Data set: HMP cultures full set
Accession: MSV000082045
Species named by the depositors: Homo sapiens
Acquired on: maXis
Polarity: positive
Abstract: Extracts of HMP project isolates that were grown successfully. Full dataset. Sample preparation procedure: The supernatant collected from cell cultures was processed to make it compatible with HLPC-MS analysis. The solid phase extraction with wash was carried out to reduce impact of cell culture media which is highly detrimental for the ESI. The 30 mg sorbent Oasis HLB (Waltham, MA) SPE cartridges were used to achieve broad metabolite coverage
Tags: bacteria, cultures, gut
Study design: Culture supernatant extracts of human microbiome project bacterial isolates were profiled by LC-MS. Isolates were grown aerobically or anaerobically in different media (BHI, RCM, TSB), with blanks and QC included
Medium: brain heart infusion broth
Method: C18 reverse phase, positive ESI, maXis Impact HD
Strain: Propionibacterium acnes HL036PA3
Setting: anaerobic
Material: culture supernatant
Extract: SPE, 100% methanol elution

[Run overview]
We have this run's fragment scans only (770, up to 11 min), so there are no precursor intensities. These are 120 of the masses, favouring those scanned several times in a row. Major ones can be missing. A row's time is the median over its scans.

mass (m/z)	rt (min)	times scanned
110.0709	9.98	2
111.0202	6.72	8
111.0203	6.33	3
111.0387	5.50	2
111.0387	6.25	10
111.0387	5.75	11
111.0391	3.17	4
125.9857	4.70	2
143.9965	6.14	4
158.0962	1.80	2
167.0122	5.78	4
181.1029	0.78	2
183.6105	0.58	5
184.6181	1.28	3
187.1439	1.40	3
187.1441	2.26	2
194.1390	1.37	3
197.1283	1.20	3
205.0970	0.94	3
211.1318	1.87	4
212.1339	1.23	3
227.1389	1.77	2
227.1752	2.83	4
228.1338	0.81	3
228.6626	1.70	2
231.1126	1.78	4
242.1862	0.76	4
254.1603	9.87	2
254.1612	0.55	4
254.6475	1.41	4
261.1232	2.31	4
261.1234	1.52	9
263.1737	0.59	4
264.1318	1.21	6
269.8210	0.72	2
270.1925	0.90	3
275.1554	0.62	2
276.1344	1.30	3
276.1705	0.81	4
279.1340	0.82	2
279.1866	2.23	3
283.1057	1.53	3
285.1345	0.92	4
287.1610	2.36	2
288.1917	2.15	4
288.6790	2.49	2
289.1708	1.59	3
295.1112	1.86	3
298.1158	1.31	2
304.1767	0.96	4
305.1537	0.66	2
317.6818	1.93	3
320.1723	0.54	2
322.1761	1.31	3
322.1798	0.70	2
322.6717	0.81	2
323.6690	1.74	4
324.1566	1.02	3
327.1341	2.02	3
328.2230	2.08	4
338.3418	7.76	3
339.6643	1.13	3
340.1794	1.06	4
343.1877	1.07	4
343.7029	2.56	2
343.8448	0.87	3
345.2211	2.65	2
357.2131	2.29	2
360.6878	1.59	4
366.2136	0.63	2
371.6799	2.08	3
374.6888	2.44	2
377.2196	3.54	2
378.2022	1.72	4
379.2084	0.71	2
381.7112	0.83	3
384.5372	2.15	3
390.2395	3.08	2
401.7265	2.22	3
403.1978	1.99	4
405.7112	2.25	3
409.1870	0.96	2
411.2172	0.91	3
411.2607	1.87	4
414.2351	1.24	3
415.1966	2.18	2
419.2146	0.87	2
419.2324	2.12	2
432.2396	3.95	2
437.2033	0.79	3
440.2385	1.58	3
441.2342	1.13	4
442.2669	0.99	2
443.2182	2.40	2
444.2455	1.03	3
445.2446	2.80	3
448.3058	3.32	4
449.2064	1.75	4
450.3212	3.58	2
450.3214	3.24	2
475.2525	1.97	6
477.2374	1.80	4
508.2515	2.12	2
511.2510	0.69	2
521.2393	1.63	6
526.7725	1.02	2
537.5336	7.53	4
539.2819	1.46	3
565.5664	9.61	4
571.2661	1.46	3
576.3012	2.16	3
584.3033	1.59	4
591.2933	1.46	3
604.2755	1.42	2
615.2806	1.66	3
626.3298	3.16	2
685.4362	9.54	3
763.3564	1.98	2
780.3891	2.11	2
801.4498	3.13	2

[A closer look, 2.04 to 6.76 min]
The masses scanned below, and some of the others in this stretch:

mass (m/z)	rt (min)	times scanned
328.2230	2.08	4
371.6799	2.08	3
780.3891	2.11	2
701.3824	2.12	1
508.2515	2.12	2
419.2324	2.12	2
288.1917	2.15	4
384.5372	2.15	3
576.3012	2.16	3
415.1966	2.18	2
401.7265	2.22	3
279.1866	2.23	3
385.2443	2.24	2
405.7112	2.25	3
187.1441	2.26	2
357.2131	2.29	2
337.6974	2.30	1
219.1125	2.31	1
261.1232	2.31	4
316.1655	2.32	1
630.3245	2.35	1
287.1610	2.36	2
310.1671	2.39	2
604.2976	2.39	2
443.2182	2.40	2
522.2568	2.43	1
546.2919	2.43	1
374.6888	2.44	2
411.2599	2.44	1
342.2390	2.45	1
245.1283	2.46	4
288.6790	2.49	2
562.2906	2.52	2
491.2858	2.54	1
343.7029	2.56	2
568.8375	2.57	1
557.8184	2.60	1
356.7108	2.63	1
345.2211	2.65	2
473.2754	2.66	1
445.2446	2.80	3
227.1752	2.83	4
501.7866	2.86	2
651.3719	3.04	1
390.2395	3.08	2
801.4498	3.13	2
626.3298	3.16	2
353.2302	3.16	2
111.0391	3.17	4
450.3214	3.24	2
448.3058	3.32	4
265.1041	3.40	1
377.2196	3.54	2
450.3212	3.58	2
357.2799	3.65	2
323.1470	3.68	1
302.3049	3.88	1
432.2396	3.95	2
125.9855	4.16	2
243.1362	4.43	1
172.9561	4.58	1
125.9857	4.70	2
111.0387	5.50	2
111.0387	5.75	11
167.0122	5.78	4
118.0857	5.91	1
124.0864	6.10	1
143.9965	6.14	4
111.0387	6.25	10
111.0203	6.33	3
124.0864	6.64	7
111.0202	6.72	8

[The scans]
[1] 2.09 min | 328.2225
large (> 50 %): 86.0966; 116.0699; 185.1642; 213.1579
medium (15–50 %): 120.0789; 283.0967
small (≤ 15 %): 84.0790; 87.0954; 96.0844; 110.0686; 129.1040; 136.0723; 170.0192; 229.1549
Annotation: Likely formula C16H29N3O4 ([M+H]+, ion C16H30N3O4+). Estimated probability 0.95.
Ranked candidates for C16H29N3O4 [M+H]+:
  Val-Leu-Pro, CC(C)CC(NC(=O)C(N)C(C)C)C(=O)N1CCCC1C(=O)O, p=4%
  Leu-Val-Pro, CC(C)CC(N)C(=O)NC(C(=O)N1CCCC1C(=O)O)C(C)C, p=4%
  Val-Ile-Pro, CCC(C)C(NC(=O)C(N)C(C)C)C(=O)N1CCCC1C(=O)O, p=3%
  Ile-Val-Pro, CCC(C)C(N)C(=O)NC(C(=O)N1CCCC1C(=O)O)C(C)C, p=3%
  other, p=86%
Peak assignments:
  86.0966 = C5H12N+
  116.0699 = C5H10NO2+
  185.1642 = C10H21N2O+
  213.1579 = C11H21N2O2+
  229.1549 = C11H21N2O3+

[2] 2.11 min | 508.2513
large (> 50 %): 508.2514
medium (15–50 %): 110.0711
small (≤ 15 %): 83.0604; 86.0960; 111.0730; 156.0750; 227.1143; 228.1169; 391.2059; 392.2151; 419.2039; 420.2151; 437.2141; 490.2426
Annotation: Likely formula C22H33N7O7 ([M+H]+, ion C22H34N7O7+). Estimated probability 0.93.
Ranked candidates for C22H33N7O7 [M+H]+:
  CCC(C)C(NC(=O)CNC(=O)C1CCC(=O)N1)C(=O)NC(Cc1cnc[nH]1)C(=O)NC(C)C(=O)O (in silico), p=21%
  other, p=79%
Peak assignments:
  86.0960 = C5H12N+
  110.0711 = C5H8N3+
  391.2059 = C18H27N6O4+
  419.2039 = C19H27N6O5+
  437.2141 = C19H29N6O6+
  490.2426 = C22H32N7O6+
  508.2514 = C22H34N7O7+ (precursor)

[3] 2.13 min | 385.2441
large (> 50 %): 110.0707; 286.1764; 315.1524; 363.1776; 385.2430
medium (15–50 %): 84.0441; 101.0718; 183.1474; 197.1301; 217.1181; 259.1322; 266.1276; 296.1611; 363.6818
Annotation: Likely formula C18H32N4O5 ([M+H]+, ion C18H33N4O5+). Estimated probability 0.98.
Peak assignments:
  84.0441 = C4H6NO+
  101.0718 = C4H9N2O+
  110.0707 = C5H8N3+
  183.1474 = C10H19N2O+
  217.1181 = C9H17N2O4+
  259.1322 = C16H19O3+
  286.1764 = C13H24N3O4+
  385.2430 = C18H33N4O5+ (precursor)

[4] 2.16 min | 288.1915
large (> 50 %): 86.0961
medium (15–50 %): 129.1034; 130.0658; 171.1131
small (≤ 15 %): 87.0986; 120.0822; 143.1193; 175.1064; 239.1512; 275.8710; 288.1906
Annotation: Likely formula C13H25N3O4 ([M+H]+, ion C13H26N3O4+). Estimated probability 0.95.
Ranked candidates for C13H25N3O4 [M+H]+:
  Gly-Val-Leu, CC(C)CC(NC(=O)C(NC(=O)CN)C(C)C)C(=O)O, p=10%
  Gly-Leu-Val, CC(C)CC(NC(=O)CN)C(=O)NC(C(=O)O)C(C)C, p=8%
  Leu-Gly-Val, CC(C)CC(N)C(=O)NCC(=O)NC(C(=O)O)C(C)C, p=7%
  Gly-Ile-Val, CCC(C)C(NC(=O)CN)C(=O)NC(C(=O)O)C(C)C, p=6%
  Gly-Val-Ile, CCC(C)C(NC(=O)C(NC(=O)CN)C(C)C)C(=O)O, p=5%
  other, p=64%
Peak assignments:
  86.0961 = C5H12N+
  130.0658 = C9H8N+
  171.1131 = C8H15N2O2+
  175.1064 = C7H15N2O3+
  288.1906 = C13H26N3O4+ (precursor)

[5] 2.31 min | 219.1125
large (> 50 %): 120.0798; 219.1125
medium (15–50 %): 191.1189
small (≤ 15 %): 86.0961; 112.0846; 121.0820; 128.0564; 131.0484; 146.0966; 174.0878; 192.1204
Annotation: Ion formula C12H15N2O2+; adduct and structure open. Estimated probability 1.00.
Ranked candidates for C12H14N2O2 [M+H]+:
  Cyclo(L-Phe-Ala), CC1NC(=O)C(Cc2ccccc2)NC1=O, p=46%
  other, p=54%
Peak assignments:
  120.0798 = C8H10N+
  146.0966 = C10H12N+
  219.1125 = C12H15N2O2+ (precursor)

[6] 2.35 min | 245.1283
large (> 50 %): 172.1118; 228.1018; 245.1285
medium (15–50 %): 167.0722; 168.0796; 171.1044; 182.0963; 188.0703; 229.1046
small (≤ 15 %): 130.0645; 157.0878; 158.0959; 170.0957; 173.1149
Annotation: Ion formula C14H17N2O2+; adduct and structure open. Estimated probability 1.00.
Peak assignments:
  130.0645 = C9H8N+
  157.0878 = C11H11N+•
  158.0959 = C11H12N+
  167.0722 = C12H9N+•
  168.0796 = C12H10N+
  170.0957 = C12H12N+
  171.1044 = C12H13N+•
  172.1118 = C12H14N+
  182.0963 = C13H12N+
  188.0703 = C11H10NO2+
  228.1018 = C14H14NO2+
  245.1285 = C14H17N2O2+ (precursor)

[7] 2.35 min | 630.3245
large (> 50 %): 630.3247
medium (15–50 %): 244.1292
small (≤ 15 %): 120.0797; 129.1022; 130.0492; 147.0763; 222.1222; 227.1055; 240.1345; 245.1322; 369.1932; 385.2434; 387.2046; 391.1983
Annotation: Likely formula C30H43N7O8 ([M+H]+, ion C30H44N7O8+). Estimated probability 0.94.
Ranked candidates for C30H43N7O8 [M+H]+:
  NCCCCC(NC(=O)C1CCC(=O)N1)C(=O)NC(Cc1ccccc1)C(=O)N1CCCC1C(=O)NC(CCC(N)=O)C(=O)O (in silico), p=23%
  other, p=77%
Peak assignments:
  120.0797 = C8H10N+
  129.1022 = C6H13N2O+
  130.0492 = C5H8NO3+
  147.0763 = C5H11N2O3+
  222.1222 = C11H16N3O2+
  227.1055 = C15H15O2+
  240.1345 = C11H18N3O3+
  369.1932 = C20H25N4O3+
  385.2434 = C18H33N4O5+
  387.2046 = C25H27N2O2+
  630.3247 = C30H44N7O8+ (precursor)

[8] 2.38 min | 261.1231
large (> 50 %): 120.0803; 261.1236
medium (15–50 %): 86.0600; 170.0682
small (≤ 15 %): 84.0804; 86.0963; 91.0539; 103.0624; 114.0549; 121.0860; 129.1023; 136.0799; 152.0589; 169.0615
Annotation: Tentative: cyclo(Phe-4-Hyp) (C14H16N2O3, [M+H]+), O=C1NC(Cc2ccccc2)C(=O)N2CC(O)CC12, or a close isomer.
Peak assignments:
  114.0549 = C5H8NO2+
  120.0803 = C8H10N+
  170.0682 = C7H10N2O3+•
  261.1236 = C14H17N2O3+ (precursor)

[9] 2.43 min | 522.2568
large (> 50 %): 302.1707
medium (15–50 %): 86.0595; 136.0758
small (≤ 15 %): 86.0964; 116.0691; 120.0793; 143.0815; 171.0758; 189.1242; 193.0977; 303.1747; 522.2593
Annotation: Likely formula C24H35N5O8 ([M+H]+, ion C24H36N5O8+). Estimated probability 0.93. Likely class: Carboxylic acids and derivatives.
Peak assignments:
  86.0595 = C4H8NO+
  86.0964 = C5H12N+
  120.0793 = C8H10N+
  136.0758 = C8H10NO+
  143.0815 = C6H11N2O2+
  171.0758 = C7H11N2O3+
  193.0977 = C10H13N2O2+
  302.1707 = C13H24N3O5+
  522.2593 = C24H36N5O8+ (precursor)

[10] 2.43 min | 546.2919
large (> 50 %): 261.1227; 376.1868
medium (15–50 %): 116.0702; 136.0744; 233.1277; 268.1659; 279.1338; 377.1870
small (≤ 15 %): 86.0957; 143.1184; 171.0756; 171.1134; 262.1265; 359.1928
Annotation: Likely formula C27H39N5O7 ([M+H]+, ion C27H40N5O7+). Estimated probability 0.98.
Ranked candidates for C27H39N5O7 [M+H]+:
  CC(N)C(=O)NC(C(=O)N1CCCC1C(=O)NC(Cc1ccc(O)cc1)C(=O)N1CCCC1C(=O)O)C(C)C, p=9%
  CCC(C)C(NC(=O)CN)C(=O)N1CCCC1C(=O)NC(Cc1ccc(O)cc1)C(=O)N1CCCC1C(=O)O (in silico), p=3%
  other, p=88%
Peak assignments:
  86.0957 = C5H12N+
  116.0702 = C5H10NO2+
  136.0744 = C8H10NO+
  143.1184 = C7H15N2O+
  171.0756 = C7H11N2O3+
  171.1134 = C8H15N2O2+
  233.1277 = C13H17N2O2+
  261.1227 = C14H17N2O3+
  268.1659 = C13H22N3O3+
  279.1338 = C14H19N2O4+
  377.1870 = C14H27N5O7+•

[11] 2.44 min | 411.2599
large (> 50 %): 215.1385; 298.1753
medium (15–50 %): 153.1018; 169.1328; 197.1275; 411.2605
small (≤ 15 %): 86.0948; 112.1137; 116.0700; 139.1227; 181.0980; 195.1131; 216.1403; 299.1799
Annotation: Likely formula C20H34N4O5 ([M+H]+, ion C20H35N4O5+). Estimated probability 0.92.
Peak assignments:
  116.0700 = C5H10NO2+
  139.1227 = C8H15N2+
  153.1018 = C8H13N2O+
  169.1328 = C9H17N2O+
  181.0980 = C9H13N2O2+
  195.1131 = C10H15N2O2+
  197.1275 = C10H17N2O2+
  215.1385 = C10H19N2O3+
  298.1753 = C14H24N3O4+
  411.2605 = C20H35N4O5+ (precursor)

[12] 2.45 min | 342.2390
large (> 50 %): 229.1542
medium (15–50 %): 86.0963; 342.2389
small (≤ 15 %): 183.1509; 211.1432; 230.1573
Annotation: [M+H]+, C17H31N3O4, C1CCC(C(=O)NC(C(=O)O)C(C)CC)N1C(=O)C(N)C(C)CC, diprotin A [level 2] No standard was run, so an isomer is possible.
Peak assignments:
  86.0963 = C5H12N+
  211.1432 = C11H19N2O2+
  229.1542 = C11H21N2O3+
  342.2389 = C17H32N3O4+ (precursor)

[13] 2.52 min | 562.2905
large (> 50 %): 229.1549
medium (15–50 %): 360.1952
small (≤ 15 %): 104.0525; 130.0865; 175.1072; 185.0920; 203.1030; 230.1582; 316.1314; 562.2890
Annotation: Likely formula C24H43N5O8S ([M+H]+, ion C24H44N5O8S+). Estimated probability 0.91.
Peak assignments:
  104.0525 = C4H10NS+
  130.0865 = C6H12NO2+
  175.1072 = C7H15N2O3+
  185.0920 = C8H13N2O3+
  203.1030 = C8H15N2O4+
  229.1549 = C11H21N2O3+
  316.1314 = C13H22N3O4S+
  360.1952 = C16H30N3O4S+
  562.2890 = C24H44N5O8S+ (precursor)

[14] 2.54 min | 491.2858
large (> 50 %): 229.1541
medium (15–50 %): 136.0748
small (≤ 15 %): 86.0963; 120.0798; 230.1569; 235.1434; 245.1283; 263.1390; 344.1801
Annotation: Likely formula C25H38N4O6 ([M+H]+, ion C25H39N4O6+). Estimated probability 0.98.
Ranked candidates for C25H38N4O6 [M+H]+:
  tyrosyl-l-valyl-l-prolyl-l-leucine, CC(C)CC(NC(=O)C1CCCN1C(=O)C(NC(=O)C(N)Cc1ccc(O)cc1)C(C)C)C(=O)O, p=46%
  CCC(C)C(NC(=O)C1CCCN1C(=O)C(NC(=O)C(N)Cc1ccc(O)cc1)C(C)C)C(=O)O (in silico), p=9%
  other, p=45%
Peak assignments:
  136.0748 = C8H10NO+
  229.1541 = C11H21N2O3+
  235.1434 = C13H19N2O2+
  245.1283 = C14H17N2O2+
  263.1390 = C14H19N2O3+

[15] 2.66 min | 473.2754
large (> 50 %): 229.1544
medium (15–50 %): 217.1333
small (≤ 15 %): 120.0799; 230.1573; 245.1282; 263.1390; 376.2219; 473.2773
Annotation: Likely formula C25H36N4O5 ([M+H]+, ion C25H37N4O5+). Estimated probability 1.00.
Ranked candidates for C25H36N4O5 [M+H]+:
  CCC(C)C(NC(=O)C1CCCN1C(=O)C(Cc1ccccc1)NC(=O)C1CCCN1)C(=O)O (in silico), p=19%
  CC(C)CC(NC(=O)C1CCCN1C(=O)C(Cc1ccccc1)NC(=O)C1CCCN1)C(=O)O (in silico), p=3%
  other, p=78%
Peak assignments:
  120.0799 = C8H10N+
  217.1333 = C13H17N2O+
  229.1544 = C11H21N2O3+
  245.1282 = C14H17N2O2+
  376.2219 = C20H30N3O4+
  473.2773 = C25H37N4O5+ (precursor)

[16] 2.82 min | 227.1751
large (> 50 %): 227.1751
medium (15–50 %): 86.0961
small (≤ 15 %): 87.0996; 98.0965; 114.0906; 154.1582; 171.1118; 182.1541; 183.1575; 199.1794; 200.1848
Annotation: Ion formula C12H23N2O2+; adduct and structure open. Estimated probability 1.00.
Peak assignments:
  86.0961 = C5H12N+
  98.0965 = C6H12N+
  114.0906 = C6H12NO+
  154.1582 = C10H20N+
  182.1541 = C11H20NO+
  199.1794 = C11H23N2O+
  227.1751 = C12H23N2O2+ (precursor)

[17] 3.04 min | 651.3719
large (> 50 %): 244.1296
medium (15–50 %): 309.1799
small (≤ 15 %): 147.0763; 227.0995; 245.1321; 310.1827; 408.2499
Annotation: Likely formula C31H50N6O9 ([M+H]+, ion C31H51N6O9+). Estimated probability 0.92.
Peak assignments:
  147.0763 = C5H11N2O3+

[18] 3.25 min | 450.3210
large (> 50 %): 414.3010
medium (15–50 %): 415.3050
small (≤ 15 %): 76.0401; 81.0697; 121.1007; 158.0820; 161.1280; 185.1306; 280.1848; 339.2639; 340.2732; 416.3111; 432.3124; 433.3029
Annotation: [M+H]+ of C26H43NO5: Glycoursodeoxycholic acid, CC(CCC(=O)NCC(=O)O)C1CCC2C3C(O)CC4CC(O)CCC4(C)C3CCC12C, or an isomer much like it. Estimated probability 0.91.
Peak assignments:
  76.0401 = C2H6NO2+
  81.0697 = C6H9+
  121.1007 = C9H13+
  185.1306 = C14H17+
  414.3010 = C26H40NO3+
  432.3124 = C26H42NO4+

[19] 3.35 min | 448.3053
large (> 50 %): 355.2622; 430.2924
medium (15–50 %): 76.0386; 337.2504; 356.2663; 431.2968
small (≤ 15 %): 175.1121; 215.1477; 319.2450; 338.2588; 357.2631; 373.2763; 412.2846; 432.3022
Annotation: Likely formula C26H41NO5 ([M+H]+, ion C26H42NO5+). Estimated probability 0.94.
Ranked candidates for C26H41NO5 [M+H]+:
  7-oxo-glycolithocholate, CC(CCC(=O)NCC(=O)O)C1CCC2C3C(=O)CC4CC(O)CCC4(C)C3CCC12C, p=13%
  CC(CCC(=O)NCC(=O)O)C1CCC2C3CC(=O)C4CC(O)CCC4(C)C3CCC12C (in silico), p=4%
  other, p=83%
Peak assignments:
  76.0386 = C2H6NO2+
  175.1121 = C12H15O+
  319.2450 = C17H35O5+
  337.2504 = C24H33O+
  355.2622 = C24H35O2+
  357.2631 = C20H37O5+
  412.2846 = C26H38NO3+
  430.2924 = C26H40NO4+

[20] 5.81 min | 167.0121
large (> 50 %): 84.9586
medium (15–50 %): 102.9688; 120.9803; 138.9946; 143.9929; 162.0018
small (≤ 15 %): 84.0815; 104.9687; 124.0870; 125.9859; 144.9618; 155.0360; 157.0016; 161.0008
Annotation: Likely inorganic or metal-containing ion. Estimated probability 0.80.

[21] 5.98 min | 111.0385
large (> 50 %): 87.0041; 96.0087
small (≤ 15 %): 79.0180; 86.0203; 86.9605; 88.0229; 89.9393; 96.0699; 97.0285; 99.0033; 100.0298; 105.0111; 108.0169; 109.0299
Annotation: No annotation.

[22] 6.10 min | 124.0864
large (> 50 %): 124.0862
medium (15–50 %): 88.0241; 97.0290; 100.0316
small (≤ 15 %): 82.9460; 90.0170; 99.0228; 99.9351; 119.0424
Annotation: Best ion formula, uncertain: C6H10N3+. A better scan would help confirm this. Some main peaks are unassigned, so the spectrum may be mixed.

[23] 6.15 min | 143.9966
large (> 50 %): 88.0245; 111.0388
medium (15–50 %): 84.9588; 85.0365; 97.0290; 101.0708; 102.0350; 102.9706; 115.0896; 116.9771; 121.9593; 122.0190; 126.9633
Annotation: Fragments with one fitting formula: 97.0290 C5H5O2+.

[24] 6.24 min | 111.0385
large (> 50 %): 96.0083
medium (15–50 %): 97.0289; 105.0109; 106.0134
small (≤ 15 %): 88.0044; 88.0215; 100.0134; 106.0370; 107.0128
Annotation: Unassigned.

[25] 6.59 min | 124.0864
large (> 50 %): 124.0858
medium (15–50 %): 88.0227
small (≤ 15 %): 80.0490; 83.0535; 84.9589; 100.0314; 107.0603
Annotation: Best ion formula, uncertain: C6H10N3+.

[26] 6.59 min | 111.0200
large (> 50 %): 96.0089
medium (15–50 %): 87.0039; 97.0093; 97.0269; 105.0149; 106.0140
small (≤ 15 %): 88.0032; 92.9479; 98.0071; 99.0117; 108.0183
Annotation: Fragments with one fitting formula: 96.0089 C4H2NO2+.

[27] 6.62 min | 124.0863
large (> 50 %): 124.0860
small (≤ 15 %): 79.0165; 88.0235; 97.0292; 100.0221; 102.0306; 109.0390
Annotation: Best ion formula, uncertain: C6H10N3+. A better scan would help confirm this.

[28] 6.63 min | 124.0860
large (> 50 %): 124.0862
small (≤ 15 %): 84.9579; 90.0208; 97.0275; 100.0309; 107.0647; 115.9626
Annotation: Best ion formula, uncertain: C6H10N3+. A better scan would help confirm this.

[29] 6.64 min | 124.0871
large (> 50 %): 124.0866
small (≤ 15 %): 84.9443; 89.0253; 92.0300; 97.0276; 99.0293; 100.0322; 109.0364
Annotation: Likely formula C6H9N3 ([M+H]+, ion C6H10N3+).

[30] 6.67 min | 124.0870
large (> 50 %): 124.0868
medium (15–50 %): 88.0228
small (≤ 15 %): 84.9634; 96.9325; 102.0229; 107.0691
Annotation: Likely formula C6H9N3 ([M+H]+, ion C6H10N3+).

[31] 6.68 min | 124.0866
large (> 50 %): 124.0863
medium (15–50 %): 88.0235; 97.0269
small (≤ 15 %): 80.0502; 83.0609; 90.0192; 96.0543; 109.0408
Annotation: Best ion formula, uncertain: C6H10N3+. A better scan would help confirm this.

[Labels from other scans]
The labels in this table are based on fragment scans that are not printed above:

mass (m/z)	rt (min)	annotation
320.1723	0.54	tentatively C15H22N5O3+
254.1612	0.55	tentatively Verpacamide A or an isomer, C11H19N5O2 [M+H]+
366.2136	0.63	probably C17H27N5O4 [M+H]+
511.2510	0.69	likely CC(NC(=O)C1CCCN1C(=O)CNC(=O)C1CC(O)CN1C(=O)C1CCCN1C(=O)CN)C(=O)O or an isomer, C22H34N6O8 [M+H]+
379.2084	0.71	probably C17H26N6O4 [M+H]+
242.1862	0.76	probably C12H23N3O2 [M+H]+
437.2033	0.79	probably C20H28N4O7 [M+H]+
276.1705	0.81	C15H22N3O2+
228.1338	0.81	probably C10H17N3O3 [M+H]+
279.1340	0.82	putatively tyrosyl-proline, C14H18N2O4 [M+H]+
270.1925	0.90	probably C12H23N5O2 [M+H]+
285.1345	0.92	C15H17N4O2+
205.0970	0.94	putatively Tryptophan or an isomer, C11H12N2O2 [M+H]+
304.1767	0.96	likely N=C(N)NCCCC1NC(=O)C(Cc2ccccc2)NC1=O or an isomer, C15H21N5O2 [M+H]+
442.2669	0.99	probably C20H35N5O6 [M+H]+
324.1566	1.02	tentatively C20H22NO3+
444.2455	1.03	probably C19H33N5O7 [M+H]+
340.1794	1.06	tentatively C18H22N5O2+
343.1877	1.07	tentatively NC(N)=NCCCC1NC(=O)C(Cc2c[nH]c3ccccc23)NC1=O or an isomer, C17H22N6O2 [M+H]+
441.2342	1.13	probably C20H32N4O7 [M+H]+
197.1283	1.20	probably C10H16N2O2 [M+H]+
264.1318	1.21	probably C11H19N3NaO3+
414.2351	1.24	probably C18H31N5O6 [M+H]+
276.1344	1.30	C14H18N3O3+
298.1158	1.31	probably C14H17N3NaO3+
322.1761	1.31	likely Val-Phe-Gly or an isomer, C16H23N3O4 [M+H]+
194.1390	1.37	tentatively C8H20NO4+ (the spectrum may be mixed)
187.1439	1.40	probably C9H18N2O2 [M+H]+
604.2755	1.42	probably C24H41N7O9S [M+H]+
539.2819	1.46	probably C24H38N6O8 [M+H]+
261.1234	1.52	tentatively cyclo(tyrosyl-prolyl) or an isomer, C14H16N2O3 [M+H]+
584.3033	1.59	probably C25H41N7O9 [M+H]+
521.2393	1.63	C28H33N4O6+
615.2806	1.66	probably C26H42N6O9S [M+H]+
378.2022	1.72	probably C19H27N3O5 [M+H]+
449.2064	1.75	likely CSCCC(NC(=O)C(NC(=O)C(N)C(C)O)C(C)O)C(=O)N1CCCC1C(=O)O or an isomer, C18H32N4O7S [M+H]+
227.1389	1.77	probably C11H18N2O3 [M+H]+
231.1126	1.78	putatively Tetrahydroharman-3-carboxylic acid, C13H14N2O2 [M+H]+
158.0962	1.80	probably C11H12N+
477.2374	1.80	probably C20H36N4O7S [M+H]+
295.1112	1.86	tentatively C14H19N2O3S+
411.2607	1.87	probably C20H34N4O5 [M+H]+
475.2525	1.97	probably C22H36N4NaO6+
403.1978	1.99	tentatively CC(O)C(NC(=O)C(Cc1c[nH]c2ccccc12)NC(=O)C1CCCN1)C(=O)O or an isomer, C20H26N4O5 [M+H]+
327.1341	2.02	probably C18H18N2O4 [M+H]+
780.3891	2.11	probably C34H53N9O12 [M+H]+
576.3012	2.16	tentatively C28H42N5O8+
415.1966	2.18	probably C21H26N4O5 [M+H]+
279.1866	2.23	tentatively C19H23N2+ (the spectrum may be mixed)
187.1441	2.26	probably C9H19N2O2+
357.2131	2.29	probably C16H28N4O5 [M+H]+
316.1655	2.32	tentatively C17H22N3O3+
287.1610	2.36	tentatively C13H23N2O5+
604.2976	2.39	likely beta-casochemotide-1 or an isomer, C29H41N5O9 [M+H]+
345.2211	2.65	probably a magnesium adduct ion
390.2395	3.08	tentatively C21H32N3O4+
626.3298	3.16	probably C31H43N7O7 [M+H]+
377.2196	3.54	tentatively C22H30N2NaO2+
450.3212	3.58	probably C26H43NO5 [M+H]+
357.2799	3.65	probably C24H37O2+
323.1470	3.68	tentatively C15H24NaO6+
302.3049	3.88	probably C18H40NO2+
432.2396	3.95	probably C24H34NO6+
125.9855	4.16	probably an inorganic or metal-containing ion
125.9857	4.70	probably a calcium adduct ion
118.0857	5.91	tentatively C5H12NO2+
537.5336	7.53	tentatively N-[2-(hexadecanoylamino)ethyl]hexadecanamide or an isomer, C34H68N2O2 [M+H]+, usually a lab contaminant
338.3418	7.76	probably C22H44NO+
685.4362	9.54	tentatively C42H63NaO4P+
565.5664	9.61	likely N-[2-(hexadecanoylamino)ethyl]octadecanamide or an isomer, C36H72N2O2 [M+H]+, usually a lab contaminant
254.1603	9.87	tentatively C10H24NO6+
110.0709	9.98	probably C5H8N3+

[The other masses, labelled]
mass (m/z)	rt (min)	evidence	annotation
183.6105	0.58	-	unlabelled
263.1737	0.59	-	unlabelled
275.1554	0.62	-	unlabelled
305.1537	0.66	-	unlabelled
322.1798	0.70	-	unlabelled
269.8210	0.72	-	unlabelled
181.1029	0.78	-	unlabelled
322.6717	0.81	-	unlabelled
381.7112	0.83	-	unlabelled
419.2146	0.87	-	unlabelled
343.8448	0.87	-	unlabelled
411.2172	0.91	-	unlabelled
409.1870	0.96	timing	probably [2M+H]+ of the molecule that gives 205.0970 (putatively Tryptophan or an isomer)
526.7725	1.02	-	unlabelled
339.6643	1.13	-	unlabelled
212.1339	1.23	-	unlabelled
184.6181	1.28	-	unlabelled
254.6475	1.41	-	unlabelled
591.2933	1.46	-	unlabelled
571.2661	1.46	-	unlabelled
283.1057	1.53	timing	probably [M+Na]+ of the molecule that gives 261.1234 (tentatively cyclo(tyrosyl-prolyl) or an isomer)
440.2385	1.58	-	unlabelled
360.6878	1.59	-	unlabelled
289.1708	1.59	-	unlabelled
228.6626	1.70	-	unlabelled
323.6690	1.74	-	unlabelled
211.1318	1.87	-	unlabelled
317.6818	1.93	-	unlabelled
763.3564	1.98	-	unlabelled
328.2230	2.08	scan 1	probably C16H29N3O4 [M+H]+
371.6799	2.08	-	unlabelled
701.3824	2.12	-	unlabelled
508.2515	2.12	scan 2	probably C22H33N7O7 [M+H]+
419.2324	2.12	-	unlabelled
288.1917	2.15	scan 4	probably C13H25N3O4 [M+H]+
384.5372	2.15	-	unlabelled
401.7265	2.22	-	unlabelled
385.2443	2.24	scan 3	probably C18H32N4O5 [M+H]+
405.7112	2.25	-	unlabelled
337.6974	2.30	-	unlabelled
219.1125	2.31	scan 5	C12H15N2O2+
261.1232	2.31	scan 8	tentatively cyclo(Phe-4-Hyp) or an isomer, C14H16N2O3 [M+H]+
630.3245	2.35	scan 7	probably C30H43N7O8 [M+H]+
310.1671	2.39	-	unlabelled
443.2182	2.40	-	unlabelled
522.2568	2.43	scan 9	probably C24H35N5O8 [M+H]+
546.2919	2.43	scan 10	probably C27H39N5O7 [M+H]+
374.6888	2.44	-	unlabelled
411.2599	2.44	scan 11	probably C20H34N4O5 [M+H]+
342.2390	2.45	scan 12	putatively diprotin A or an isomer, C17H31N3O4 [M+H]+
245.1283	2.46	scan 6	C14H17N2O2+
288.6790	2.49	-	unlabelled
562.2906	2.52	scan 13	probably C24H43N5O8S [M+H]+
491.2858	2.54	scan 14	probably C25H38N4O6 [M+H]+
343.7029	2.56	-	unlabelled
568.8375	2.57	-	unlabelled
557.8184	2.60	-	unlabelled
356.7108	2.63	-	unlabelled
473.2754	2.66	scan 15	probably C25H36N4O5 [M+H]+
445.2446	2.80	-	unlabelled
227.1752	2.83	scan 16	C12H23N2O2+
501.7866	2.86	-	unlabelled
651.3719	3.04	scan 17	probably C31H50N6O9 [M+H]+
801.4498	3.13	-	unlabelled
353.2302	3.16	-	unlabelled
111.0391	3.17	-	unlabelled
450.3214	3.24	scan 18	Glycoursodeoxycholic acid or an isomer, C26H43NO5 [M+H]+
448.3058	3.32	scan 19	probably C26H41NO5 [M+H]+
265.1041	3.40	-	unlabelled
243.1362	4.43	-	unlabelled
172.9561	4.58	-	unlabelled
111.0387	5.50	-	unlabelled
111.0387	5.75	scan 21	unlabelled
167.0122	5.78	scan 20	probably an inorganic or metal-containing ion
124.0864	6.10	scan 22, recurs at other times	tentatively C6H10N3+ (the spectrum may be mixed) (perhaps background, or a peak's tail)
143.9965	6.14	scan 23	unlabelled
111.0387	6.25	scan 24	unlabelled
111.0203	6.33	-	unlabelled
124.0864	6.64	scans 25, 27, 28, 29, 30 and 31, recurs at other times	probably C6H9N3 [M+H]+ (perhaps background, or a peak's tail)
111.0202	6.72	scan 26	unlabelled

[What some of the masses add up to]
- At 0.94 min, 2 masses probably come from one molecule, putatively Tryptophan or an isomer (C11H12N2O2): 205.0970 [M+H]+ and 409.1870 [2M+H]+.
- At 1.52 min, 2 masses probably come from one molecule, tentatively cyclo(tyrosyl-prolyl) or an isomer (C14H16N2O3): 261.1234 [M+H]+ and 283.1057 [M+Na]+.